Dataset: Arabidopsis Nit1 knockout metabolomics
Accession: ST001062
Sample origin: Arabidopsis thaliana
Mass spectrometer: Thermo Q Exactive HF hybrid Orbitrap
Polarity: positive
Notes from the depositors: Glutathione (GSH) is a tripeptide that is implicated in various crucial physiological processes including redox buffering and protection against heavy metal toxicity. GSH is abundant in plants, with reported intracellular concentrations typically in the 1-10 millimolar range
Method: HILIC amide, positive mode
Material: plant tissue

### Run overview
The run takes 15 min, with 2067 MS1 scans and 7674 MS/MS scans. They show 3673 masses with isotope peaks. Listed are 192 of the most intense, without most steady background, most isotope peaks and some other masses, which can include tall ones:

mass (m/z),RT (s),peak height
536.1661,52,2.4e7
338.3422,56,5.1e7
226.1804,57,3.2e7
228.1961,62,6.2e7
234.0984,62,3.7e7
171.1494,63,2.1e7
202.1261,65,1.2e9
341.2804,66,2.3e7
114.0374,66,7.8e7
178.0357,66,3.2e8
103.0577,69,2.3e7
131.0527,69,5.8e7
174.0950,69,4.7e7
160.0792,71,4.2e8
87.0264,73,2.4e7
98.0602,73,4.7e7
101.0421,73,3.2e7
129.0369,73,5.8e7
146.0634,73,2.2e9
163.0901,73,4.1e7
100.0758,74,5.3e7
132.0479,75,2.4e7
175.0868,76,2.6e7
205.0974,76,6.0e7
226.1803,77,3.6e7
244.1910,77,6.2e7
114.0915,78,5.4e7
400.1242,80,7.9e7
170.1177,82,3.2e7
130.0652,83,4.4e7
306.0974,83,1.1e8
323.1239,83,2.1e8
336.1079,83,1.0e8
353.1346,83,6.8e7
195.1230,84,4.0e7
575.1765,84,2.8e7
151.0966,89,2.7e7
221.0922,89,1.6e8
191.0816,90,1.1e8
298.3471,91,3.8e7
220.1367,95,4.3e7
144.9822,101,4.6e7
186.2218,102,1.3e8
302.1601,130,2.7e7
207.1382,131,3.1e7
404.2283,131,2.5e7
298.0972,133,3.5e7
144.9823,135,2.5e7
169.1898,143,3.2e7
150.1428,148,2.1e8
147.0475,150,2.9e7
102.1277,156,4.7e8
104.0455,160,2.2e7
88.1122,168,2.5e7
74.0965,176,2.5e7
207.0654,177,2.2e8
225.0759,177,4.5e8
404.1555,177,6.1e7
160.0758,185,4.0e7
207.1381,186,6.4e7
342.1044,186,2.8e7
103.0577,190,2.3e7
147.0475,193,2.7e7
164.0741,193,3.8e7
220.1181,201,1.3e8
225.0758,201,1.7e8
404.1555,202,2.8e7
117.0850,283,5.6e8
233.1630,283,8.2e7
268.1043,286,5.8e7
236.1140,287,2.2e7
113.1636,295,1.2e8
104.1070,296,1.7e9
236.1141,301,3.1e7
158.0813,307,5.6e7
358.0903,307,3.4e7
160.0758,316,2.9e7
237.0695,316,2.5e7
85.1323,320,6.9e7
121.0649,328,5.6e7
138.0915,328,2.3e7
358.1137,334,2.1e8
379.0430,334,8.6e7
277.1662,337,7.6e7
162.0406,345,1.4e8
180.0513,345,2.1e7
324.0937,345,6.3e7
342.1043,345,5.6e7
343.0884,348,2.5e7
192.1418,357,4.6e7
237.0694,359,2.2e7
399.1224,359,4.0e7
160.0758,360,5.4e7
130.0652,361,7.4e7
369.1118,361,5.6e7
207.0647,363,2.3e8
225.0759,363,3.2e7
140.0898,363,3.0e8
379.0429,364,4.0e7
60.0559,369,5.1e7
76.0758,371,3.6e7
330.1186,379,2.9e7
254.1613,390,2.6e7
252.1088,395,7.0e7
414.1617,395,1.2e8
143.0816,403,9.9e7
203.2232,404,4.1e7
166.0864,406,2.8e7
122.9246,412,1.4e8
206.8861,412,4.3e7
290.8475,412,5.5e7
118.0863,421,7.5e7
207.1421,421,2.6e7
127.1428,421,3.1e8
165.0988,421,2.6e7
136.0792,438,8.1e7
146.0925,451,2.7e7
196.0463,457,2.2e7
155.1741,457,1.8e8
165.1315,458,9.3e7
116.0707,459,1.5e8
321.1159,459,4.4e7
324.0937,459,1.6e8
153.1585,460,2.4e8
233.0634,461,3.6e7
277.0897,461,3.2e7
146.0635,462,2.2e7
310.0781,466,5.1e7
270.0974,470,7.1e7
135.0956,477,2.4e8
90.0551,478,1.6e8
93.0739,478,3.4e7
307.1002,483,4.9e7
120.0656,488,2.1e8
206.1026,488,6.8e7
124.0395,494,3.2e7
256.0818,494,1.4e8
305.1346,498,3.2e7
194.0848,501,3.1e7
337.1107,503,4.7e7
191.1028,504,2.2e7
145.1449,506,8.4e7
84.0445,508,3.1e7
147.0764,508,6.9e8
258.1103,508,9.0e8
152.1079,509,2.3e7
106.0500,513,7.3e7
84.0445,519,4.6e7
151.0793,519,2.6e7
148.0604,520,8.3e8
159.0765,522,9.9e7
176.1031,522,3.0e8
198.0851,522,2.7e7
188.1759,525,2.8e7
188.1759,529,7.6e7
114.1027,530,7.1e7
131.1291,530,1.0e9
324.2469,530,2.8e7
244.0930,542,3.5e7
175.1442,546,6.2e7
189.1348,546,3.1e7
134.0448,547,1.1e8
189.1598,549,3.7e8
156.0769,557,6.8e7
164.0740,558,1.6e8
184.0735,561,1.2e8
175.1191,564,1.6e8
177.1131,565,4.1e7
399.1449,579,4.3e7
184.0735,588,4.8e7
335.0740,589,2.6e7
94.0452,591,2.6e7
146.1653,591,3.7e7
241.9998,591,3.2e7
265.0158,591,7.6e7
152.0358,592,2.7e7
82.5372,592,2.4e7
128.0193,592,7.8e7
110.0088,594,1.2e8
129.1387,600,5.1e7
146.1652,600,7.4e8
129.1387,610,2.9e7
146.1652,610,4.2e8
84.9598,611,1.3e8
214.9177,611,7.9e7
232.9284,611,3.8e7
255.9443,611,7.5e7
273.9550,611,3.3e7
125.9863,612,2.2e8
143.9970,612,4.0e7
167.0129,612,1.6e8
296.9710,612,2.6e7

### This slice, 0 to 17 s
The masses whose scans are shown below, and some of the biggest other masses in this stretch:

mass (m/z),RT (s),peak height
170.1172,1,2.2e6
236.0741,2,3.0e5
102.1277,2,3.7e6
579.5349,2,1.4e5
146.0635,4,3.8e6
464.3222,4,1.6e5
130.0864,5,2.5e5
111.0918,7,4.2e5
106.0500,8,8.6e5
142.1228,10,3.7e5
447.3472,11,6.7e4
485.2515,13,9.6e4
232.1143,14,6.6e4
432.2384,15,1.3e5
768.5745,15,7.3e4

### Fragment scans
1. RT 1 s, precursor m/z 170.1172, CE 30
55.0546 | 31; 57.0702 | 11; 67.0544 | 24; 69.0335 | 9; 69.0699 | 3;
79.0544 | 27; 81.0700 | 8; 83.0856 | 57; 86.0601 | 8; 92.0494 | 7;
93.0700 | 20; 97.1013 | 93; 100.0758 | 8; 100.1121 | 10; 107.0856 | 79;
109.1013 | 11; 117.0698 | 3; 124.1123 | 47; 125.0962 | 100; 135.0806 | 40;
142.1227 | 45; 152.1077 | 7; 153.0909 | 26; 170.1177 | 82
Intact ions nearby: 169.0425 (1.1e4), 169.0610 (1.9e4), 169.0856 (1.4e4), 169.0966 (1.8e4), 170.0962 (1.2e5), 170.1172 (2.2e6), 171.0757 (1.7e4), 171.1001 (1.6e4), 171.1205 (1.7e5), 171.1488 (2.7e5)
The ion is C9H16NO2+. Estimated probability 1.00.
Peaks: 170.1177 = precursor | 153.0909 = C9H13O2+ | 152.1077 = C9H14NO+ | 142.1227 = C8H16NO+ | 135.0806 = C9H11O+ | 125.0962 = C8H13O+ | 124.1123 = C8H14N+ | 109.1013 = C8H13+ | 107.0856 = C8H11+ | 100.1121 = C6H14N+ | 100.0758 = C5H10NO+ | 97.1013 = C7H13+ | 93.0700 = C7H9+ | 92.0494 = C6H6N+ | 86.0601 = C4H8NO+ | 83.0856 = C6H11+ | 81.0700 = C6H9+ | 79.0544 = C6H7+ | 69.0335 = C4H5O+ | 67.0544 = C5H7+ | 57.0702 = C4H9+ | 55.0546 = C4H7+
Ranked candidates for C9H17NO3 [M+H-H2O]+: 9-amino-9-oxononanoic acid, NC(=O)CCCCCCCC(=O)O: 0.10 | not listed: 0.90

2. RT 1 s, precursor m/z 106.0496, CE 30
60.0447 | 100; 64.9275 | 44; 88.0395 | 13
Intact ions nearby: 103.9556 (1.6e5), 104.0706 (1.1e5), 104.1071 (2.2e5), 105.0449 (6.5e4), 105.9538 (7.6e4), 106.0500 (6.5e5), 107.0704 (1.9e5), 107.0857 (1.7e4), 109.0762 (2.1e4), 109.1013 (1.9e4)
Ion C3H8NO3+, likely [M+H]+ of C3H7NO3; structure open. Estimated probability 0.99.
Peaks: 88.0395 = C3H6NO2+ | 60.0447 = C2H6NO+
Ranked candidates for C3H7NO3 [M+H]+: SERINE, NC(CO)C(=O)O: 0.41 | not listed: 0.59

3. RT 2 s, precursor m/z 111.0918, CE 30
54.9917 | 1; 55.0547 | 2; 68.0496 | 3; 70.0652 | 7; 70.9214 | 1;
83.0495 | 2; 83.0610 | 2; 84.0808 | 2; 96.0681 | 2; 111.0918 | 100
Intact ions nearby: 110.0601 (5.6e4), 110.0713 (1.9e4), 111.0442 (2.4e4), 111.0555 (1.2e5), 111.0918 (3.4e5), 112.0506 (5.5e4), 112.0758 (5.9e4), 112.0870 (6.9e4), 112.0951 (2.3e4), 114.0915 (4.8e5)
The ion is C6H11N2+. Estimated probability 1.00.
Peaks: 111.0918 = precursor | 84.0808 = C5H10N+ | 83.0610 = C4H7N2+ | 70.0652 = C4H8N+ | 68.0496 = C4H6N+ | 55.0547 = C4H7+

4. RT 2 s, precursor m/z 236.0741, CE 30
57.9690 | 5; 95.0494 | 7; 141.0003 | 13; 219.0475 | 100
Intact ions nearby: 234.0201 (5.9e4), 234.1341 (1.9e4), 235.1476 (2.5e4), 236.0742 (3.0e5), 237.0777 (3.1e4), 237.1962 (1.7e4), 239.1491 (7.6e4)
Best structure, with high confidence: Diphenylsulfone, O=S(=O)(c1ccccc1)c1ccccc1 (C12H10O2S, [M+NH4]+). Estimated probability 0.95.
Peaks: 219.0475 = C12H11O2S+ | 141.0003 = C6H5O2S+ (*S(=O)(=O)c1ccccc1) | 95.0494 = C6H7O+
Ranked candidates for C12H10O2S [M+NH4]+: Diphenylsulfone, O=S(=O)(c1ccccc1)c1ccccc1: 0.95 | not listed: 0.05

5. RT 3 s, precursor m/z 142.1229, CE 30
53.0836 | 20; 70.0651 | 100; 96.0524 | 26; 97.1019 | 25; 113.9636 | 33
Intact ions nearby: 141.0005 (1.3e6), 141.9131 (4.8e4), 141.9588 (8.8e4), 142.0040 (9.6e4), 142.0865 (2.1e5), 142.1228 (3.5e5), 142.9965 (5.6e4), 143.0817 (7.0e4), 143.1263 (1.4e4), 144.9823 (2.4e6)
The ion is C8H16NO+. Estimated probability 0.95.
Peaks: 97.1019 = C7H13+ | 70.0651 = C4H8N+

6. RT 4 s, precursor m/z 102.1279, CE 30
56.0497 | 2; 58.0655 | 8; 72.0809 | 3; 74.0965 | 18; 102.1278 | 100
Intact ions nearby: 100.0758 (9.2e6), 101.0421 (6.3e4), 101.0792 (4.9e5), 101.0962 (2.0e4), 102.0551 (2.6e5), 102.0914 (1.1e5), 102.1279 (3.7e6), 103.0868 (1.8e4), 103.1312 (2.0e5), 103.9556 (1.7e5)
Ion C6H16N+, likely [M+H]+ of C6H15N; structure open. Estimated probability 0.92.
Peaks: 102.1278 = precursor | 74.0965 = C4H12N+ | 72.0809 = C4H10N+ | 58.0655 = C3H8N+
Ranked candidates for C6H15N [M+H]+: Triethylamine, CCN(CC)CC: 0.45 | not listed: 0.55

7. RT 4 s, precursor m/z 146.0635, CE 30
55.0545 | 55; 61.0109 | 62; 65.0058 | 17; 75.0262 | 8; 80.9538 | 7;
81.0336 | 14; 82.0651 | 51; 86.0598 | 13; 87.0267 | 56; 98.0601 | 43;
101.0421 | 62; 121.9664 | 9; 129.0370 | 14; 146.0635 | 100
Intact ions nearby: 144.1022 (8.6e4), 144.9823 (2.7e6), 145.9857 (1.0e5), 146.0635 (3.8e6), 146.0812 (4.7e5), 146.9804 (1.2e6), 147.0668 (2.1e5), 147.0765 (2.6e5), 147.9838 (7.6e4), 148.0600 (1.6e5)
The ion is C6H12NOS+. Estimated probability 1.00.
Peaks: 146.0635 = precursor | 129.0370 = C6H9OS+ | 101.0421 = C5H9S+ | 98.0601 = C5H8NO+ | 87.0267 = C4H7S+ | 86.0598 = C4H8NO+ | 82.0651 = C5H8N+ | 81.0336 = C5H5O+ | 75.0262 = C3H7S+ | 65.0058 = CH5OS+ | 61.0109 = C2H5S+ | 55.0545 = C4H7+

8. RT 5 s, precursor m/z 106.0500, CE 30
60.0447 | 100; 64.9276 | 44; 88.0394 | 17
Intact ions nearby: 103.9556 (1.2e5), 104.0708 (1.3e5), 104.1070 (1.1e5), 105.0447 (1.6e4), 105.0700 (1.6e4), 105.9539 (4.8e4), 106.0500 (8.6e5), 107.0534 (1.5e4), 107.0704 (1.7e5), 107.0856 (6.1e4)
Ion C3H8NO3+, likely [M+H]+ of C3H7NO3; structure open. Estimated probability 0.99.
Peaks: 88.0394 = C3H6NO2+ | 60.0447 = C2H6NO+
Ranked candidates for C3H7NO3 [M+H]+: SERINE, NC(CO)C(=O)O: 0.41 | not listed: 0.59

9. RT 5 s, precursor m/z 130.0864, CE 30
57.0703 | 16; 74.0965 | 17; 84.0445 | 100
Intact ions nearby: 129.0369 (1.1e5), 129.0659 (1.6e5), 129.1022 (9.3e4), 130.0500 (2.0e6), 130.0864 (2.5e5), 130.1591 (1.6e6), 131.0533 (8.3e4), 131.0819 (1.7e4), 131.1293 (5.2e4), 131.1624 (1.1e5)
[M+H]+ of C6H11NO2; best candidate, uncertain: Pipecolic acid, O=C(O)C1CCCCN1. Estimated probability 0.62. Likely class: Carboxylic acids and derivatives. The spectrum may be mixed.
Peaks: 84.0445 = C4H6NO+ | 74.0965 = C4H12N+ | 57.0703 = C4H9+
Ranked candidates for C6H11NO2 [M+H]+: Pipecolic acid, O=C(O)C1CCCCN1: 0.62 | not listed: 0.38

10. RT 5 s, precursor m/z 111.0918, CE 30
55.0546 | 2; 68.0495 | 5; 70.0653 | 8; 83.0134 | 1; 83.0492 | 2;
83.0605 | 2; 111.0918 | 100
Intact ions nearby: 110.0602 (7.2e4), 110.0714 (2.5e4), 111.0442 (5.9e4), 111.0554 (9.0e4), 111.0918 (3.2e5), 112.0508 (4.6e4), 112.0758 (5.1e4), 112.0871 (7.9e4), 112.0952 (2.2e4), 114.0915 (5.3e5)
The ion is C6H11N2+. Estimated probability 1.00.
Peaks: 111.0918 = precursor | 83.0605 = C4H7N2+ | 70.0653 = C4H8N+ | 68.0495 = C4H6N+ | 55.0546 = C4H7+

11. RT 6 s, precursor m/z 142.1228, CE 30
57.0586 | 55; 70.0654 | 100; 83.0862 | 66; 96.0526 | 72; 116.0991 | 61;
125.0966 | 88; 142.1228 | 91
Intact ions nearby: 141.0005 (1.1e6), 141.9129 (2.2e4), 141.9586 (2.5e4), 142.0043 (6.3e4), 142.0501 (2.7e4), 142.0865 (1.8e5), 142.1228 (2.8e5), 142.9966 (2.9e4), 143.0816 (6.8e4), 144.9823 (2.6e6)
The ion is C8H16NO+. Estimated probability 0.99.
Peaks: 142.1228 = precursor | 125.0966 = C8H13O+ | 83.0862 = C6H11+ | 70.0654 = C4H8N+

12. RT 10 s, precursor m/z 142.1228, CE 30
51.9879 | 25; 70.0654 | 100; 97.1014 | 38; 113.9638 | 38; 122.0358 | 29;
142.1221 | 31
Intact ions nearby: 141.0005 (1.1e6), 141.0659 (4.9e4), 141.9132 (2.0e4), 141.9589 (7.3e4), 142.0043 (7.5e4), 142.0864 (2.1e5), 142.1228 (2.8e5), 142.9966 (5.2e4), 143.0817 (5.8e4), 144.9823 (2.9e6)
The ion is C8H16NO+. Estimated probability 0.97.
Peaks: 142.1221 = precursor | 97.1014 = C7H13+ | 70.0654 = C4H8N+

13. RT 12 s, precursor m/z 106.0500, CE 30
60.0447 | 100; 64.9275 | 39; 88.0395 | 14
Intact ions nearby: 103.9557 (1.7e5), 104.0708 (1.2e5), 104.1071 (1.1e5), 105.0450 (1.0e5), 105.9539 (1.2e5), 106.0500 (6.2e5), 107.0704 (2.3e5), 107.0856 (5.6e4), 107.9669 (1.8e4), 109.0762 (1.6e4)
Ion C3H8NO3+, likely [M+H]+ of C3H7NO3; structure open. Estimated probability 0.99.
Peaks: 88.0395 = C3H6NO2+ | 60.0447 = C2H6NO+
Ranked candidates for C3H7NO3 [M+H]+: SERINE, NC(CO)C(=O)O: 0.41 | not listed: 0.59

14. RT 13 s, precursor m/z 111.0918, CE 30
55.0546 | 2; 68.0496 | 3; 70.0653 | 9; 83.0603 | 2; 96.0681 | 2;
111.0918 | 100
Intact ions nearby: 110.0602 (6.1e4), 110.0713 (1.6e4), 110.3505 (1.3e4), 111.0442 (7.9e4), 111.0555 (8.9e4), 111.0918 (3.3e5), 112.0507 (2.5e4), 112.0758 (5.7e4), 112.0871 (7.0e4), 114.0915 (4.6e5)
The ion is C6H11N2+. Estimated probability 1.00.
Peaks: 111.0918 = precursor | 83.0603 = C4H7N2+ | 70.0653 = C4H8N+ | 68.0496 = C4H6N+ | 55.0546 = C4H7+

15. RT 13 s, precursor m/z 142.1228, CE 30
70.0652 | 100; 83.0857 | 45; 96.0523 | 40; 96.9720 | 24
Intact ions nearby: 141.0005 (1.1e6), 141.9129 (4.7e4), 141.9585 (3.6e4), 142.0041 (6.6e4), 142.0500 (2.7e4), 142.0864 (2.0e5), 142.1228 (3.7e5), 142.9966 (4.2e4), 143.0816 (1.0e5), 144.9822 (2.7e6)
The ion is C8H16NO+. Estimated probability 0.99.
Peaks: 83.0857 = C6H11+ | 70.0652 = C4H8N+

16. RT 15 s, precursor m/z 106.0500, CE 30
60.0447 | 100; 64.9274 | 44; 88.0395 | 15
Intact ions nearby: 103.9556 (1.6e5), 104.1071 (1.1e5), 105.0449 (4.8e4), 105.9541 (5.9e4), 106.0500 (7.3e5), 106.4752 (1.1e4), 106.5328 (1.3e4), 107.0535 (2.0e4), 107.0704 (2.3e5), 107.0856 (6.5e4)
Ion C3H8NO3+, likely [M+H]+ of C3H7NO3; structure open. Estimated probability 0.99.
Peaks: 88.0395 = C3H6NO2+ | 60.0447 = C2H6NO+
Ranked candidates for C3H7NO3 [M+H]+: SERINE, NC(CO)C(=O)O: 0.41 | not listed: 0.59

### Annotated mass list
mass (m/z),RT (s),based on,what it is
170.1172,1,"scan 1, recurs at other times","C9H16NO2+ (perhaps background, or a peak's tail)"
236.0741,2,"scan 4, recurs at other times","Diphenylsulfone, C12H10O2S [M+NH4]+, usually a lab contaminant (perhaps background, or a peak's tail)"
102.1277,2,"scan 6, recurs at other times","probably C6H15N [M+H]+ (perhaps background, or a peak's tail)"
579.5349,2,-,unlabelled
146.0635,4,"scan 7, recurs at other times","C6H12NOS+ (perhaps background, or a peak's tail)"
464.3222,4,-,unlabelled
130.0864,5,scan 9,"tentatively Pipecolic acid, C6H11NO2 [M+H]+ (the spectrum may be mixed)"
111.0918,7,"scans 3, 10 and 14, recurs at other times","C6H11N2+ (perhaps background, or a peak's tail)"
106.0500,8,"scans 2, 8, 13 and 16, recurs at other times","probably C3H7NO3 [M+H]+ (perhaps background, or a peak's tail)"
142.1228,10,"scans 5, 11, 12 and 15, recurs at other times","C8H16NO+ (perhaps background, or a peak's tail)"
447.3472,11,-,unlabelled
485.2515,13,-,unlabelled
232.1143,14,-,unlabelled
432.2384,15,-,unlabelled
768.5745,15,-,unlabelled